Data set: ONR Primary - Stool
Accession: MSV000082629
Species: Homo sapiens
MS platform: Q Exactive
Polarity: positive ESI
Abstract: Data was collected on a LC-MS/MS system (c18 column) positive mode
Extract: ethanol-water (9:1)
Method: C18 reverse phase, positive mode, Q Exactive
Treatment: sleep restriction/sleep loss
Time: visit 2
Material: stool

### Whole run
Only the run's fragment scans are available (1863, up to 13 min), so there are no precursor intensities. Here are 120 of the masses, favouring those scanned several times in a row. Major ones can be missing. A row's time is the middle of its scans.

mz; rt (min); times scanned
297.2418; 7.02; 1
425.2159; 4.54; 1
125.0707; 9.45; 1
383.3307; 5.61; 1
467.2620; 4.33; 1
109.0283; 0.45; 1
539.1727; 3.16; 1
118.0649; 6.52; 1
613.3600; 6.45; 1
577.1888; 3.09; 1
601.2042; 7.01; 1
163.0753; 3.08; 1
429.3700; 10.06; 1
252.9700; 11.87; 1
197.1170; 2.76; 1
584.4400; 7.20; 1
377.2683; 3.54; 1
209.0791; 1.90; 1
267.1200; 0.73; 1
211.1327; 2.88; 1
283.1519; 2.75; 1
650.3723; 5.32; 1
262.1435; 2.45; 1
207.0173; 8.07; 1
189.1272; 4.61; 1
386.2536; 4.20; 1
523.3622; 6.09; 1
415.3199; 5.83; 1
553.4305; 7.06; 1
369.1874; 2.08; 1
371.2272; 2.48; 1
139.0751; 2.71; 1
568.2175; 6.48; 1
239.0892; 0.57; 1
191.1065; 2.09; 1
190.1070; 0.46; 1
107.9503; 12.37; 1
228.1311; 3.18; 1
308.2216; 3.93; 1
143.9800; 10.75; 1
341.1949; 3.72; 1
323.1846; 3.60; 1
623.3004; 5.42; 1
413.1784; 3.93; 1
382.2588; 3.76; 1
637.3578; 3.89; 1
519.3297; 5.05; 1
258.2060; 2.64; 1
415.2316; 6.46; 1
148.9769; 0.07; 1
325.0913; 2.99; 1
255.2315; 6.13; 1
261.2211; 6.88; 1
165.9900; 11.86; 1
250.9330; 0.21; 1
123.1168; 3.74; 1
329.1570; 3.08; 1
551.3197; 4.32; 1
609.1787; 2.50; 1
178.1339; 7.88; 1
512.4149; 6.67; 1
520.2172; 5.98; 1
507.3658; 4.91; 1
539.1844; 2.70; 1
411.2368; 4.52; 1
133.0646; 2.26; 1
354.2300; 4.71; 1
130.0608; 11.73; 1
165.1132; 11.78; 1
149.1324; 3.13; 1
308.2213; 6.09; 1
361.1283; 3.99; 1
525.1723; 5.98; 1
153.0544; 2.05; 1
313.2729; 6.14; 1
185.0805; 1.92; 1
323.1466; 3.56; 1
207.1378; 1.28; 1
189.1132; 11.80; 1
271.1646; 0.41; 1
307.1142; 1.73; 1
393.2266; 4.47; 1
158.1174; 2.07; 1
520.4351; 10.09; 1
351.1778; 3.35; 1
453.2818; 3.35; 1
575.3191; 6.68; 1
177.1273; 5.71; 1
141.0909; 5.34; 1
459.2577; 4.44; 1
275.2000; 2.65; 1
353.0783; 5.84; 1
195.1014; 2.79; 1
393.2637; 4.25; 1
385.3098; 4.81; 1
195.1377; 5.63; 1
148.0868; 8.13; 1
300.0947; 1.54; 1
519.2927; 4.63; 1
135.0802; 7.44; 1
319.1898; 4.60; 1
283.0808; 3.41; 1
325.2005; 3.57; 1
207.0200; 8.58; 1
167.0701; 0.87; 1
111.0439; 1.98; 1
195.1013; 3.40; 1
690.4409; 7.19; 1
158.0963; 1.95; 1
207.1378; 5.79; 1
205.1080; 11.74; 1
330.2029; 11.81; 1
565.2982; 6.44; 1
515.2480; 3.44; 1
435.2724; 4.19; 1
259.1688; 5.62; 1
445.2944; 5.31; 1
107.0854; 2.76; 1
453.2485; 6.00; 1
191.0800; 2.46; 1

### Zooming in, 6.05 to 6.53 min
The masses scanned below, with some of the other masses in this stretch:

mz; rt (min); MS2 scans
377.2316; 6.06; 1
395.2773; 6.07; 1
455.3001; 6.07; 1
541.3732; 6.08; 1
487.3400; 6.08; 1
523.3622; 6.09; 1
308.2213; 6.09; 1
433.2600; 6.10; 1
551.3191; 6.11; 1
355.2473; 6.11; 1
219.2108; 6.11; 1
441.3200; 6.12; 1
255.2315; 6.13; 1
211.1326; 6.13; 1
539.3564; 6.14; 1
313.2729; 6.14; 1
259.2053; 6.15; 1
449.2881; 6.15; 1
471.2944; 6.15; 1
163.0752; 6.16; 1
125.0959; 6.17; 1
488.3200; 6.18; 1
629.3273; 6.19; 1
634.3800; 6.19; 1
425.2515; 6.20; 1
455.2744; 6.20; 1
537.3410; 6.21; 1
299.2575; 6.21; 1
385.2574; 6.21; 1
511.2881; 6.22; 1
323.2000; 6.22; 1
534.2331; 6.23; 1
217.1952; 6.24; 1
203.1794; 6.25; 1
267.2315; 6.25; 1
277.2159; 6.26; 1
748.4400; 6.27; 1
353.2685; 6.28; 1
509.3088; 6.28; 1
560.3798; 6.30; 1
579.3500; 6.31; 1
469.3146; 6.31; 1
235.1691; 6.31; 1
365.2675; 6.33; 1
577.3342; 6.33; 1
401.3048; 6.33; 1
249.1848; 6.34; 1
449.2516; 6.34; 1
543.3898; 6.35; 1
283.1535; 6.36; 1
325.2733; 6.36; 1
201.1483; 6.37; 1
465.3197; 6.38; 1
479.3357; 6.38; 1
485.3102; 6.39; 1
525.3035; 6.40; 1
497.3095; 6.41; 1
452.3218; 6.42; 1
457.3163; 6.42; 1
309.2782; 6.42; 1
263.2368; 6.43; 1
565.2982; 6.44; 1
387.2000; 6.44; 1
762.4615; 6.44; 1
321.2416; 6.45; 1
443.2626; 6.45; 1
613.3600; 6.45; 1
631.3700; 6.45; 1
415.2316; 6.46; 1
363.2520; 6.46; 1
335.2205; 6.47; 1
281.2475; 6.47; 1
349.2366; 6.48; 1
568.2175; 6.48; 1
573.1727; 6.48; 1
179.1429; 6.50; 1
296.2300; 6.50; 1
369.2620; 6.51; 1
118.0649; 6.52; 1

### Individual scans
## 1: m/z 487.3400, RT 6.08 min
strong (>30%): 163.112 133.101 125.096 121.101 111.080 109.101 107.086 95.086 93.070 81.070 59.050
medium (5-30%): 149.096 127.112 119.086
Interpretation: Level 3: related to the [M+H]+ ion of Enoxolone, CC1(C(=O)O)CCC2(C)CCC3(C)C(=C2C1)CC(=O)C1C2(C)CCC(O)C(C)(C)C2CCC13C, with +O (+15.9949 Da). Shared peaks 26, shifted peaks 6. So [M+H]+ of C30H46O5. The scaffold is a hypothesis.
Annotated peaks: m/z 81.070 C6H9+ | m/z 93.070 C7H9+ | m/z 95.086 C7H11+ | m/z 107.086 C8H11+ | m/z 109.101 C8H13+ | m/z 111.080 C7H11O+ | m/z 119.086 C9H11+ | m/z 149.096 C10H13O+ | m/z 163.112 C11H15O+

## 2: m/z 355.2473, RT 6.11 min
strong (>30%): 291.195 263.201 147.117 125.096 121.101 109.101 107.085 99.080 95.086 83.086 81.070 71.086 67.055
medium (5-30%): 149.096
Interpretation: Ion formula C20H35O5+; adduct and structure open.
Annotated peaks: m/z 67.055 C5H7+ | m/z 71.086 C5H11+ | m/z 81.070 C6H9+ | m/z 83.086 C6H11+ | m/z 95.086 C7H11+ | m/z 99.080 C6H11O+ | m/z 107.085 C8H11+ | m/z 109.101 C8H13+ | m/z 147.117 C11H15+ | m/z 149.096 C10H13O+ | m/z 263.201 C17H27O2+ (loss of C3H8O3) | m/z 291.195 C18H27O3+

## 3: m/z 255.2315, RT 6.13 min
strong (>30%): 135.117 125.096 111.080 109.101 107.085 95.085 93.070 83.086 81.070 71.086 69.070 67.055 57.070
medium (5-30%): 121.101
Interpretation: Ion formula C16H31O2+; adduct and structure open.
Annotated peaks: m/z 57.070 C4H9+ | m/z 67.055 C5H7+ | m/z 69.070 C5H9+ | m/z 71.086 C5H11+ | m/z 81.070 C6H9+ | m/z 83.086 C6H11+ | m/z 93.070 C7H9+ | m/z 95.085 C7H11+ | m/z 107.085 C8H11+ | m/z 109.101 C8H13+ | m/z 111.080 C7H11O+ | m/z 135.117 C10H15+

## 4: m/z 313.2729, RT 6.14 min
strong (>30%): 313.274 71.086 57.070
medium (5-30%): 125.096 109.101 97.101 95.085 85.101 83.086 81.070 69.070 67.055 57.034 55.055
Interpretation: Ion formula C19H37O3+; adduct and structure open. Likely class: Glycerolipids.
Annotated peaks: m/z 55.055 C4H7+ | m/z 57.034 C3H5O+ | m/z 57.070 C4H9+ | m/z 67.055 C5H7+ | m/z 69.070 C5H9+ | m/z 71.086 C5H11+ | m/z 81.070 C6H9+ | m/z 83.086 C6H11+ | m/z 85.101 C6H13+ | m/z 95.085 C7H11+ | m/z 97.101 C7H13+ | m/z 109.101 C8H13+ | m/z 313.274 C19H37O3+ precursor

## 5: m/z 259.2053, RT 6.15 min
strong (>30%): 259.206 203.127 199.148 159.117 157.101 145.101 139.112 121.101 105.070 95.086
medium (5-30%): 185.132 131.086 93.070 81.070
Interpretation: Ion formula C18H27O+; adduct and structure open.
Annotated peaks: m/z 81.070 C6H9+ | m/z 93.070 C7H9+ | m/z 95.086 C7H11+ | m/z 105.070 C8H9+ | m/z 131.086 C10H11+ | m/z 139.112 C9H15O+ | m/z 145.101 C11H13+ | m/z 157.101 C12H13+ | m/z 159.117 C12H15+ | m/z 185.132 C14H17+ (loss of C4H10O) | m/z 199.148 C15H19+ (loss of C3H8O) | m/z 259.206 C18H27O+ precursor

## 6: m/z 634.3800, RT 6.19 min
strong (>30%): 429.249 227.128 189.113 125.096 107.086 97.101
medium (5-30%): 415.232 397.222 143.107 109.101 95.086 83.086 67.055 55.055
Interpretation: Ion C31H56NO12+, likely [M+NH4]+ of C31H52O12; structure open.
Annotated peaks: m/z 55.055 C4H7+ | m/z 67.055 C5H7+ | m/z 83.086 C6H11+ | m/z 95.086 C7H11+ | m/z 97.101 C7H13+ | m/z 107.086 C8H11+ | m/z 109.101 C8H13+ | m/z 143.107 C8H15O2+ | m/z 189.113 C9H17O4+ | m/z 227.128 C12H19O4+ | m/z 397.222 C21H33O7+ | m/z 415.232 C21H35O8+ | m/z 429.249 C22H37O8+

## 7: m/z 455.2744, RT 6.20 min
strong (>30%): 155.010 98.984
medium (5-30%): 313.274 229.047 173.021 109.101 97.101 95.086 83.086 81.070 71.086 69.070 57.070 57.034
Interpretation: Ion C21H44O8P+, likely [M+H]+ of C21H43O8P; structure open.
Annotated peaks: m/z 57.034 C3H5O+ | m/z 57.070 C4H9+ | m/z 69.070 C5H9+ | m/z 71.086 C5H11+ | m/z 81.070 C6H9+ | m/z 83.086 C6H11+ | m/z 95.086 C7H11+ | m/z 97.101 C7H13+ | m/z 98.984 H4O4P+ | m/z 109.101 C8H13+ | m/z 155.010 C3H8O5P+ | m/z 173.021 C3H10O6P+ | m/z 229.047 C6H14O7P+ | m/z 313.274 C19H37O3+

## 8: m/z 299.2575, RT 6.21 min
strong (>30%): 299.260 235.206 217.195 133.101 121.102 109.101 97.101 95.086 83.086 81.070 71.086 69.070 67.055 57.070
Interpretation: Ion formula C18H35O3+; adduct and structure open.
Annotated peaks: m/z 57.070 C4H9+ | m/z 67.055 C5H7+ | m/z 69.070 C5H9+ | m/z 71.086 C5H11+ | m/z 81.070 C6H9+ | m/z 83.086 C6H11+ | m/z 95.086 C7H11+ | m/z 97.101 C7H13+ | m/z 109.101 C8H13+ | m/z 217.195 C16H25+ | m/z 235.206 C16H27O+ | m/z 299.260 C18H35O3+ precursor

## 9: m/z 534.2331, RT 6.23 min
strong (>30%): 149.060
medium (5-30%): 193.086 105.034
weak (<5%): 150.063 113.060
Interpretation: Ion C27H36NO10+, likely [M+NH4]+ of C27H32O10; structure open.
Annotated peaks: m/z 105.034 C7H5O+ | m/z 113.060 C6H9O2+ | m/z 149.060 C9H9O2+ | m/z 193.086 C11H13O3+
Chance of each structure for C27H32O10 [M+NH4]+: O=C(CCCC(=O)OCCOCCOC(=O)c1ccccc1)OCCOCCOC(=O)c1ccccc1 (in silico) 17% | CC(CC(=O)OCCOCCOC(=O)c1ccccc1)C(=O)OCCOCCOC(=O)c1ccccc1 (in silico) 3% | none of these 80%

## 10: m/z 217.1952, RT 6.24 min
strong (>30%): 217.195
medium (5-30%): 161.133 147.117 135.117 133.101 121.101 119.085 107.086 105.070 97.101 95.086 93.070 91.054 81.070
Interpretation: Ion formula C16H25+; adduct and structure open.
Annotated peaks: m/z 81.070 C6H9+ | m/z 91.054 C7H7+ | m/z 93.070 C7H9+ | m/z 95.086 C7H11+ | m/z 97.101 C7H13+ | m/z 105.070 C8H9+ | m/z 107.086 C8H11+ | m/z 119.085 C9H11+ (loss of C7H14) | m/z 135.117 C10H15+ (loss of C6H10) | m/z 147.117 C11H15+ (loss of C5H10) | m/z 161.133 C12H17+ (loss of C4H8) | m/z 217.195 C16H25+ precursor

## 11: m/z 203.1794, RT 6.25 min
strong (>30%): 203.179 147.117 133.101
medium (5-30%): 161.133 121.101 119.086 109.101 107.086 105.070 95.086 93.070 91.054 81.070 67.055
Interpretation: Ion formula C15H23+; adduct and structure open.
Annotated peaks: m/z 67.055 C5H7+ | m/z 81.070 C6H9+ | m/z 91.054 C7H7+ | m/z 93.070 C7H9+ | m/z 95.086 C7H11+ | m/z 105.070 C8H9+ (loss of C7H14) | m/z 107.086 C8H11+ (loss of C7H12) | m/z 109.101 C8H13+ (loss of C7H10) | m/z 119.086 C9H11+ (loss of C6H12) | m/z 147.117 C11H15+ (loss of C4H8) | m/z 161.133 C12H17+ (loss of C3H6) | m/z 203.179 C15H23+ precursor

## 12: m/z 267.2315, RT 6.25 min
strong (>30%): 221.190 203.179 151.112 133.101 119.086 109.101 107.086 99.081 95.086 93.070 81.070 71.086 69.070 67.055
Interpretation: Ion formula C17H31O2+; adduct and structure open.
Annotated peaks: m/z 67.055 C5H7+ | m/z 69.070 C5H9+ | m/z 71.086 C5H11+ | m/z 81.070 C6H9+ | m/z 93.070 C7H9+ | m/z 95.086 C7H11+ | m/z 99.081 C6H11O+ | m/z 107.086 C8H11+ | m/z 109.101 C8H13+ | m/z 119.086 C9H11+ | m/z 151.112 C10H15O+ | m/z 203.179 C15H23+ | m/z 221.190 C15H25O+ (loss of C2H6O)

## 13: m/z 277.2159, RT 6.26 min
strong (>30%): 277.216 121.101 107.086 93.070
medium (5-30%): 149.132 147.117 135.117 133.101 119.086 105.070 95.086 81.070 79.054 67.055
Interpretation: Ion formula C18H29O2+; adduct and structure open.
Annotated peaks: m/z 67.055 C5H7+ | m/z 79.054 C6H7+ | m/z 81.070 C6H9+ | m/z 93.070 C7H9+ | m/z 95.086 C7H11+ | m/z 105.070 C8H9+ | m/z 107.086 C8H11+ | m/z 119.086 C9H11+ | m/z 135.117 C10H15+ | m/z 147.117 C11H15+ | m/z 149.132 C11H17+ | m/z 277.216 C18H29O2+ precursor

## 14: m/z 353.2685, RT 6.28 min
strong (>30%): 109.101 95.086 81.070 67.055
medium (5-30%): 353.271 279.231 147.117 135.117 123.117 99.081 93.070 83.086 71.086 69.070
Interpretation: Ion formula C21H37O4+; adduct and structure open.
Annotated peaks: m/z 67.055 C5H7+ | m/z 69.070 C5H9+ | m/z 71.086 C5H11+ | m/z 81.070 C6H9+ | m/z 83.086 C6H11+ | m/z 93.070 C7H9+ | m/z 95.086 C7H11+ | m/z 99.081 C6H11O+ | m/z 109.101 C8H13+ | m/z 123.117 C9H15+ | m/z 135.117 C10H15+ | m/z 147.117 C11H15+ | m/z 279.231 C18H31O2+ (loss of C3H6O2) | m/z 353.271 C21H37O4+ precursor

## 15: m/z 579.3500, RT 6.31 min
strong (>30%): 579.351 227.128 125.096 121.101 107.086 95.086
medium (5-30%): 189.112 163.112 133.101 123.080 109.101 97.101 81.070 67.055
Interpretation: Ranked ion formulas (unconfirmed): C32H51O9+, score 0.13; C30H52NaO9+, score 0.13. Low-mass fragments fit 163.112 C11H15O+, 109.101 C8H13+, 107.086 C8H11+, 97.101 C7H13+, 95.086 C7H11+, 81.070 C6H9+, 67.055 C5H7+.

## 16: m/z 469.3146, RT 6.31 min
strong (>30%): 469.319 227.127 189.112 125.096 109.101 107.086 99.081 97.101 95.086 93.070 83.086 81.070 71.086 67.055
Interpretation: Formula only (level 4): C26H44O7, [M+H]+.
Annotated peaks: m/z 67.055 C5H7+ | m/z 71.086 C5H11+ | m/z 81.070 C6H9+ | m/z 83.086 C6H11+ | m/z 93.070 C7H9+ | m/z 95.086 C7H11+ | m/z 97.101 C7H13+ | m/z 99.081 C6H11O+ | m/z 107.086 C8H11+ | m/z 109.101 C8H13+ | m/z 189.112 C9H17O4+ | m/z 227.127 C12H19O4+ | m/z 469.319 C26H45O7+ precursor

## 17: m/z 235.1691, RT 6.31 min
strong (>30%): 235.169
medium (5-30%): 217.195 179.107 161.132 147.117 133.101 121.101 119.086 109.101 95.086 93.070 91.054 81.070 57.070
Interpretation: Ion C15H23O2+, likely [M+H]+ of C15H22O2; structure open.
Annotated peaks: m/z 57.070 C4H9+ | m/z 81.070 C6H9+ | m/z 91.054 C7H7+ | m/z 93.070 C7H9+ | m/z 95.086 C7H11+ | m/z 109.101 C8H13+ | m/z 119.086 C9H11+ | m/z 147.117 C11H15+ (loss of C4H8O2) | m/z 161.132 C12H17+ (loss of C3H6O2) | m/z 179.107 C11H15O2+ (loss of C4H8) | m/z 235.169 C15H23O2+ precursor
Chance of each structure for C15H22O2 [M+H]+: 3,5-Ditert-butyl-4-hydroxybenzaldehyde, CC(C)(C)c1cc(C=O)cc(C(C)(C)C)c1O 22% | 3,5-Di-tert-butylsalicylaldehyde, CC(C)(C)c1cc(C=O)c(O)c(C(C)(C)C)c1 13% | 3,5-Di-tert-butylbenzoic acid, CC(C)(C)c1cc(C(=O)O)cc(C(C)(C)C)c1 4% | none of these 61%

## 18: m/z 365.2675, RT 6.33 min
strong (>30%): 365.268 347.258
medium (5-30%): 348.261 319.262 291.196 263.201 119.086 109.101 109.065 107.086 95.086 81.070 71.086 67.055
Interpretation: Ion C22H37O4+, likely [M+H]+ of C22H36O4; structure open.
Annotated peaks: m/z 67.055 C5H7+ | m/z 71.086 C5H11+ | m/z 81.070 C6H9+ | m/z 95.086 C7H11+ | m/z 107.086 C8H11+ | m/z 109.065 C7H9O+ | m/z 109.101 C8H13+ | m/z 119.086 C9H11+ | m/z 263.201 C17H27O2+ | m/z 291.196 C18H27O3+ (loss of C4H10O) | m/z 319.262 C21H35O2+ (loss of CH2O2) | m/z 347.258 C22H35O3+ (loss of H2O) | m/z 365.268 C22H37O4+ precursor

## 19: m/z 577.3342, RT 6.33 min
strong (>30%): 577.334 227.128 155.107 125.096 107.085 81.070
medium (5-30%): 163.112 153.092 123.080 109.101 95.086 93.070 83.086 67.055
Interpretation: Ranked ion formulas (unconfirmed): C30H50NaO9+, score 0.24; C32H49O9+, score 0.13. Low-mass fragments fit 163.112 C11H15O+, 155.107 C9H15O2+, 109.101 C8H13+, 107.085 C8H11+, 95.086 C7H11+, 93.070 C7H9+, 83.086 C6H11+, 81.070 C6H9+, 67.055 C5H7+.

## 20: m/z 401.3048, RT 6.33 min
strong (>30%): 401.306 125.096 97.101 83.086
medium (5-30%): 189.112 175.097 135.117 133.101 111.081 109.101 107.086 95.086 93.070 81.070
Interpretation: Ion formula probably C26H41O3+.
Annotated peaks: m/z 81.070 C6H9+ | m/z 83.086 C6H11+ | m/z 93.070 C7H9+ | m/z 95.086 C7H11+ | m/z 97.101 C7H13+ | m/z 107.086 C8H11+ | m/z 109.101 C8H13+ | m/z 111.081 C7H11O+ | m/z 135.117 C10H15+ | m/z 401.306 C26H41O3+ precursor
Chance of each structure for C26H40O3 [M+H]+: Inecalcitol, CC(CC#CC(C)(C)O)C1CCC2C(=CC=C3CC(O)CC(O)C3)CCCC21C 21% | CCC(=O)CCC(C)C1CCC2C3C(=O)C=C4CC(O)CCC4(C)C3CCC12C (in silico) 5% | CC(=O)C(C)CC(C)C1CCC2C3C(=O)CC4CC(=O)CCC4(C)C3CCC12C 5% | CC=C1C(=O)C2C(CCC3(C)C(C(C)CCC=O)CCC23)C2(C)CCC(O)CC12 4% | none of these 65%

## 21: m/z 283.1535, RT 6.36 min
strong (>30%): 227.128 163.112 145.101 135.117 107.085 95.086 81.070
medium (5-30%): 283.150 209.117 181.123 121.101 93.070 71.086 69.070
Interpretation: Ion C15H23O5+, likely [M+H]+ of C15H22O5; structure open.
Annotated peaks: m/z 69.070 C5H9+ | m/z 71.086 C5H11+ | m/z 81.070 C6H9+ | m/z 93.070 C7H9+ | m/z 95.086 C7H11+ | m/z 107.085 C8H11+ | m/z 135.117 C10H15+ | m/z 145.101 C11H13+ | m/z 163.112 C11H15O+ | m/z 181.123 C11H17O2+ | m/z 209.117 C12H17O3+ (loss of C3H6O2) | m/z 227.128 C12H19O4+ (loss of C3H4O)

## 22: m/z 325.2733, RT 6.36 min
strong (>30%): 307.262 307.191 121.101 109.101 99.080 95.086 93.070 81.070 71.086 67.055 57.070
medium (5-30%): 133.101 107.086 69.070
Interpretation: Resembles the [M+H-H2O]+ spectrum of 8-hydroxy-8-(3-octyloxiran-2-yl)octanoic acid (CCCCCCCCC1OC1C(O)CCCCCCC(=O)O, m/z 297.2424); the precursor differs by +C2H4. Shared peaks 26, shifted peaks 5. That gives C20H37O3+. Most simply C2H4 more (chain two carbons longer, or two methyls), position undetermined. The formula is firmer than the structure.
Annotated peaks: m/z 57.070 C4H9+ | m/z 67.055 C5H7+ | m/z 69.070 C5H9+ | m/z 71.086 C5H11+ | m/z 81.070 C6H9+ | m/z 93.070 C7H9+ | m/z 95.086 C7H11+ | m/z 107.086 C8H11+ | m/z 109.101 C8H13+

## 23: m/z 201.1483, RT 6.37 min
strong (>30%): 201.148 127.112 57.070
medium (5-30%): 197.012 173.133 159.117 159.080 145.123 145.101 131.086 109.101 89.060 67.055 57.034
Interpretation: Ion formula C11H21O3+; adduct and structure open.
Annotated peaks: m/z 57.034 C3H5O+ | m/z 57.070 C4H9+ | m/z 67.055 C5H7+ | m/z 109.101 C8H13+ (loss of C3H8O3) | m/z 127.112 C8H15O+ (loss of C3H6O2) | m/z 131.086 C10H11+ | m/z 145.123 C8H17O2+ (loss of C3H4O) | m/z 201.148 C11H21O3+ precursor

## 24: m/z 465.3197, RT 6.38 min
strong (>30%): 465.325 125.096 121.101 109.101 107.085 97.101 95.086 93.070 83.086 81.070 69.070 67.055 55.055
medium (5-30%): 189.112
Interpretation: Ion formula probably C27H45O6+. This ion alone may not settle the call.
Annotated peaks: m/z 55.055 C4H7+ | m/z 67.055 C5H7+ | m/z 69.070 C5H9+ | m/z 81.070 C6H9+ | m/z 83.086 C6H11+ | m/z 93.070 C7H9+ | m/z 95.086 C7H11+ | m/z 97.101 C7H13+ | m/z 107.085 C8H11+ | m/z 109.101 C8H13+ | m/z 189.112 C9H17O4+ | m/z 465.325 C27H45O6+ precursor

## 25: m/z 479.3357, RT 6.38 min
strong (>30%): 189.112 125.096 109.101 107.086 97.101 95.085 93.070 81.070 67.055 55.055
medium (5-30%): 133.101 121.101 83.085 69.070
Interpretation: Ion formula C28H47O6+; adduct and structure open.
Annotated peaks: m/z 55.055 C4H7+ | m/z 67.055 C5H7+ | m/z 69.070 C5H9+ | m/z 81.070 C6H9+ | m/z 83.085 C6H11+ | m/z 93.070 C7H9+ | m/z 95.085 C7H11+ | m/z 97.101 C7H13+ | m/z 107.086 C8H11+ | m/z 109.101 C8H13+ | m/z 189.112 C9H17O4+

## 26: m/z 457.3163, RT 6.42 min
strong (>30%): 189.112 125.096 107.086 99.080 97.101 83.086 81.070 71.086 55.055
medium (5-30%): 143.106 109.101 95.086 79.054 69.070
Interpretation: Level 4: C25H44O7 | [M+H]+.
Annotated peaks: m/z 55.055 C4H7+ | m/z 69.070 C5H9+ | m/z 71.086 C5H11+ | m/z 79.054 C6H7+ | m/z 81.070 C6H9+ | m/z 83.086 C6H11+ | m/z 95.086 C7H11+ | m/z 97.101 C7H13+ | m/z 99.080 C6H11O+ | m/z 107.086 C8H11+ | m/z 109.101 C8H13+ | m/z 143.106 C8H15O2+ | m/z 189.112 C9H17O4+

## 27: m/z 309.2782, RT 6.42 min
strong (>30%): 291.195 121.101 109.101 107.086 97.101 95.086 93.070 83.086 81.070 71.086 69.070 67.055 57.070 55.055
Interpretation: Ion formula C20H37O2+; adduct and structure open.
Annotated peaks: m/z 55.055 C4H7+ | m/z 57.070 C4H9+ | m/z 67.055 C5H7+ | m/z 69.070 C5H9+ | m/z 71.086 C5H11+ | m/z 81.070 C6H9+ | m/z 83.086 C6H11+ | m/z 93.070 C7H9+ | m/z 95.086 C7H11+ | m/z 97.101 C7H13+ | m/z 107.086 C8H11+ | m/z 109.101 C8H13+

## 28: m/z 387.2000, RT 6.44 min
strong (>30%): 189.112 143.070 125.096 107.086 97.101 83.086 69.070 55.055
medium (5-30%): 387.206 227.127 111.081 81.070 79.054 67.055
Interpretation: Ion C19H31O8+, likely [M+H]+ of C19H30O8; structure open.
Annotated peaks: m/z 55.055 C4H7+ | m/z 67.055 C5H7+ | m/z 69.070 C5H9+ | m/z 79.054 C6H7+ | m/z 81.070 C6H9+ | m/z 83.086 C6H11+ | m/z 97.101 C7H13+ | m/z 107.086 C8H11+ | m/z 111.081 C7H11O+ | m/z 143.070 C7H11O3+ | m/z 189.112 C9H17O4+ | m/z 227.127 C12H19O4+ | m/z 387.206 C19H31O8+ precursor

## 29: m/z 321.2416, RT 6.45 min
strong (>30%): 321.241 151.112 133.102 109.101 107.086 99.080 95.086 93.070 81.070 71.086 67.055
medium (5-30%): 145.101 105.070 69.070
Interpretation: Ion formula C20H33O3+; adduct and structure open.
Annotated peaks: m/z 67.055 C5H7+ | m/z 69.070 C5H9+ | m/z 71.086 C5H11+ | m/z 81.070 C6H9+ | m/z 93.070 C7H9+ | m/z 95.086 C7H11+ | m/z 99.080 C6H11O+ | m/z 105.070 C8H9+ | m/z 107.086 C8H11+ | m/z 109.101 C8H13+ | m/z 145.101 C11H13+ | m/z 151.112 C10H15O+ | m/z 321.241 C20H33O3+ precursor

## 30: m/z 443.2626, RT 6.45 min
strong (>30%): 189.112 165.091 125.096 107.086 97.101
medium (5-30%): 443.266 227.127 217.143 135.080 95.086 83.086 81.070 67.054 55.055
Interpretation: Ion formula probably C23H39O8+.
Annotated peaks: m/z 55.055 C4H7+ | m/z 67.054 C5H7+ | m/z 81.070 C6H9+ | m/z 83.086 C6H11+ | m/z 95.086 C7H11+ | m/z 97.101 C7H13+ | m/z 107.086 C8H11+ | m/z 165.091 C10H13O2+ | m/z 189.112 C9H17O4+ | m/z 217.143 C11H21O4+ | m/z 227.127 C12H19O4+ | m/z 443.266 C23H39O8+ precursor

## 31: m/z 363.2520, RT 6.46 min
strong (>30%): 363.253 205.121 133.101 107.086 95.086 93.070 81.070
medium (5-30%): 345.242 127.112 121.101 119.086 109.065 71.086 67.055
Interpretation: Ion formula C22H35O4+; adduct and structure open. Likely class: Prenol lipids.
Annotated peaks: m/z 67.055 C5H7+ | m/z 71.086 C5H11+ | m/z 81.070 C6H9+ | m/z 93.070 C7H9+ | m/z 95.086 C7H11+ | m/z 107.086 C8H11+ | m/z 109.065 C7H9O+ | m/z 119.086 C9H11+ | m/z 127.112 C8H15O+ | m/z 345.242 C22H33O3+ (loss of H2O) | m/z 363.253 C22H35O4+ precursor

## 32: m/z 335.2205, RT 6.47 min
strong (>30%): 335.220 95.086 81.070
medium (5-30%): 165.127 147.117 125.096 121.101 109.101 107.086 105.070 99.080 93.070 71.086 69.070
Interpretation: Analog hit: FA 18:3;O2 | [M+H-H2O]+ | delta +42.0106 | +C2H2O. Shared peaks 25, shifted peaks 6. That gives C20H31O4+. The link is tentative.
Annotated peaks: m/z 69.070 C5H9+ | m/z 81.070 C6H9+ | m/z 93.070 C7H9+ | m/z 95.086 C7H11+ | m/z 105.070 C8H9+ | m/z 107.086 C8H11+ | m/z 109.101 C8H13+ | m/z 147.117 C11H15+ | m/z 165.127 C11H17O+ | m/z 335.220 C20H31O4+ precursor

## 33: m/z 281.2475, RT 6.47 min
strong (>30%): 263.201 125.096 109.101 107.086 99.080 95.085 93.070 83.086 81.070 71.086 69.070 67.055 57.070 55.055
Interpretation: Tentative: FA 18:2 (C18H32O2, [M+H]+). The isomer Chaulmoogric Acid fits about as well.
Annotated peaks: m/z 55.055 C4H7+ | m/z 57.070 C4H9+ | m/z 67.055 C5H7+ | m/z 69.070 C5H9+ | m/z 71.086 C5H11+ | m/z 81.070 C6H9+ | m/z 83.086 C6H11+ | m/z 93.070 C7H9+ | m/z 95.085 C7H11+ | m/z 99.080 C6H11O+ | m/z 107.086 C8H11+ | m/z 109.101 C8H13+

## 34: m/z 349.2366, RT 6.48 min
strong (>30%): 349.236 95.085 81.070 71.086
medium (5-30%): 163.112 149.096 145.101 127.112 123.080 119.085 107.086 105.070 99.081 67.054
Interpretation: Ion formula C21H33O4+; adduct and structure open.
Annotated peaks: m/z 67.054 C5H7+ | m/z 71.086 C5H11+ | m/z 81.070 C6H9+ | m/z 95.085 C7H11+ | m/z 99.081 C6H11O+ | m/z 105.070 C8H9+ | m/z 107.086 C8H11+ | m/z 119.085 C9H11+ | m/z 127.112 C8H15O+ | m/z 145.101 C11H13+ | m/z 149.096 C10H13O+ | m/z 163.112 C11H15O+ | m/z 349.236 C21H33O4+ precursor

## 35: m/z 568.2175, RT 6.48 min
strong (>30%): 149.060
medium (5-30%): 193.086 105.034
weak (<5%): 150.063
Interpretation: Ion C30H34NO10+, likely [M+NH4]+ of C30H30O10; structure open.
Annotated peaks: m/z 105.034 C7H5O+ | m/z 149.060 C9H9O2+ | m/z 193.086 C11H13O3+
Chance of each structure for C30H30O10 [M+NH4]+: O=C(OCCOCCOC(=O)c1ccccc1C(=O)OCCOCCOC(=O)c1ccccc1)c1ccccc1 (in silico) 19% | none of these 81%

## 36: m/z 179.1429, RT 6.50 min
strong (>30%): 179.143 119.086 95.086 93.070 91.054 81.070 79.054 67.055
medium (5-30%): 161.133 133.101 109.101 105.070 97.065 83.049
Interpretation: Ion formula C12H19O+; adduct and structure open.
Annotated peaks: m/z 67.055 C5H7+ | m/z 79.054 C6H7+ | m/z 81.070 C6H9+ (loss of C6H10O) | m/z 83.049 C5H7O+ (loss of C7H12) | m/z 91.054 C7H7+ (loss of C5H12O) | m/z 93.070 C7H9+ (loss of C5H10O) | m/z 95.086 C7H11+ (loss of C5H8O) | m/z 97.065 C6H9O+ (loss of C6H10) | m/z 105.070 C8H9+ (loss of C4H10O) | m/z 109.101 C8H13+ (loss of C4H6O) | m/z 119.086 C9H11+ (loss of C3H8O) | m/z 161.133 C12H17+ (loss of H2O) | m/z 179.143 C12H19O+ precursor

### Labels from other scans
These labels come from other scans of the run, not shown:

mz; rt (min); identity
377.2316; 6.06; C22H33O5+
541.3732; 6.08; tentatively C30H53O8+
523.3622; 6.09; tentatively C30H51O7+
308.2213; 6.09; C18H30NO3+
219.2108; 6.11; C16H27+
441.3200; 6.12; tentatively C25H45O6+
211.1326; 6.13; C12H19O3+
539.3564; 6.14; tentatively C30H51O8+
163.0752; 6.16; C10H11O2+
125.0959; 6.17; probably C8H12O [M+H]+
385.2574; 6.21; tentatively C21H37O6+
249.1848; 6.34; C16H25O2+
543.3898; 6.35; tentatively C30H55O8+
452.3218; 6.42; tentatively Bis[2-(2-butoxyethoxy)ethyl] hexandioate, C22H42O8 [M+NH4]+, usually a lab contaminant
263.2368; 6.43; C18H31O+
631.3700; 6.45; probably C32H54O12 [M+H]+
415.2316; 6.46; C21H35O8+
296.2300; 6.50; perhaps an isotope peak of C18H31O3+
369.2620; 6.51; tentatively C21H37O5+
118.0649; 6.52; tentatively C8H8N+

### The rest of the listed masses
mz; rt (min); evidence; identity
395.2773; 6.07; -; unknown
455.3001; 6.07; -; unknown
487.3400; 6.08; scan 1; probably C30H46O5 [M+H]+
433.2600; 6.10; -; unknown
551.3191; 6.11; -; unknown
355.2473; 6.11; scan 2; C20H35O5+
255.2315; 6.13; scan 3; C16H31O2+
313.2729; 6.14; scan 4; C19H37O3+
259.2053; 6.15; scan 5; C18H27O+
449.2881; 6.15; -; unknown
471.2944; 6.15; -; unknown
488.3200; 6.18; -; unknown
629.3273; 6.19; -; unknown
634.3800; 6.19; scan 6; probably C31H52O12 [M+NH4]+
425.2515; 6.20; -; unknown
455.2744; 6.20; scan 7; probably C21H43O8P [M+H]+
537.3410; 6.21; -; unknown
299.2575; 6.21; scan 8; C18H35O3+
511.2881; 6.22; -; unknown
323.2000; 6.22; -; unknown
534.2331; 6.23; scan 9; probably C27H32O10 [M+NH4]+
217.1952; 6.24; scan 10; C16H25+
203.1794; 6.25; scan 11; C15H23+
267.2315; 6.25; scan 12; C17H31O2+
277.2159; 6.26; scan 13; C18H29O2+
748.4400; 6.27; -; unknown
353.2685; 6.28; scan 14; C21H37O4+
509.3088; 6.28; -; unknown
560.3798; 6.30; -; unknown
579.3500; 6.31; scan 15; unknown
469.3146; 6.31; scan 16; probably C26H44O7 [M+H]+
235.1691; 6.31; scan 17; probably C15H22O2 [M+H]+
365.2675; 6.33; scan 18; probably C22H36O4 [M+H]+
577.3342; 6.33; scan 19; unknown
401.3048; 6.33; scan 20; tentatively C26H41O3+
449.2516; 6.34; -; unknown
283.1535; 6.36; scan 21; probably C15H22O5 [M+H]+
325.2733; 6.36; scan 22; C20H37O3+
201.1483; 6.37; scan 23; C11H21O3+
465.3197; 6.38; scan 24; tentatively C27H45O6+
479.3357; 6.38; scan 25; C28H47O6+
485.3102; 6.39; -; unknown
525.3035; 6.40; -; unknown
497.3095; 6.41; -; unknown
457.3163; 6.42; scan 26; probably C25H44O7 [M+H]+
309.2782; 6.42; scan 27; C20H37O2+
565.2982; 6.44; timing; probably [2M+H]+ of the molecule that gives 283.1535 (C15H22O5)
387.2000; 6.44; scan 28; probably C19H30O8 [M+H]+
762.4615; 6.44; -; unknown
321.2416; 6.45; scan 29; C20H33O3+
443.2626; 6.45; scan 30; tentatively C23H39O8+
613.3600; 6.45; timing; probably [M+H-H2O]+ of the molecule that gives 631.3700 (C32H54O12)
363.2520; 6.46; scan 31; C22H35O4+
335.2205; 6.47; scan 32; C20H31O4+
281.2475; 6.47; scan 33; tentatively FA 18:2 or an isomer, C18H32O2 [M+H]+
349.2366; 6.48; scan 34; C21H33O4+
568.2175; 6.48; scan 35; probably C30H30O10 [M+NH4]+
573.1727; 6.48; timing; probably [M+Na]+ of the molecule that gives 568.2175 (C30H30O10)
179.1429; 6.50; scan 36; C12H19O+

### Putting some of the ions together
- At 6.36 min, 2 masses probably come from one molecule, C15H22O5: 283.1535 [M+H]+ and 565.2982 [2M+H]+.
- At 6.45 min, 2 masses probably come from one molecule, C32H54O12: 631.3700 [M+H]+ and 613.3600 [M+H-H2O]+.
- At 6.48 min, 2 masses probably come from one molecule, C30H30O10: 568.2175 [M+NH4]+ and 573.1727 [M+Na]+.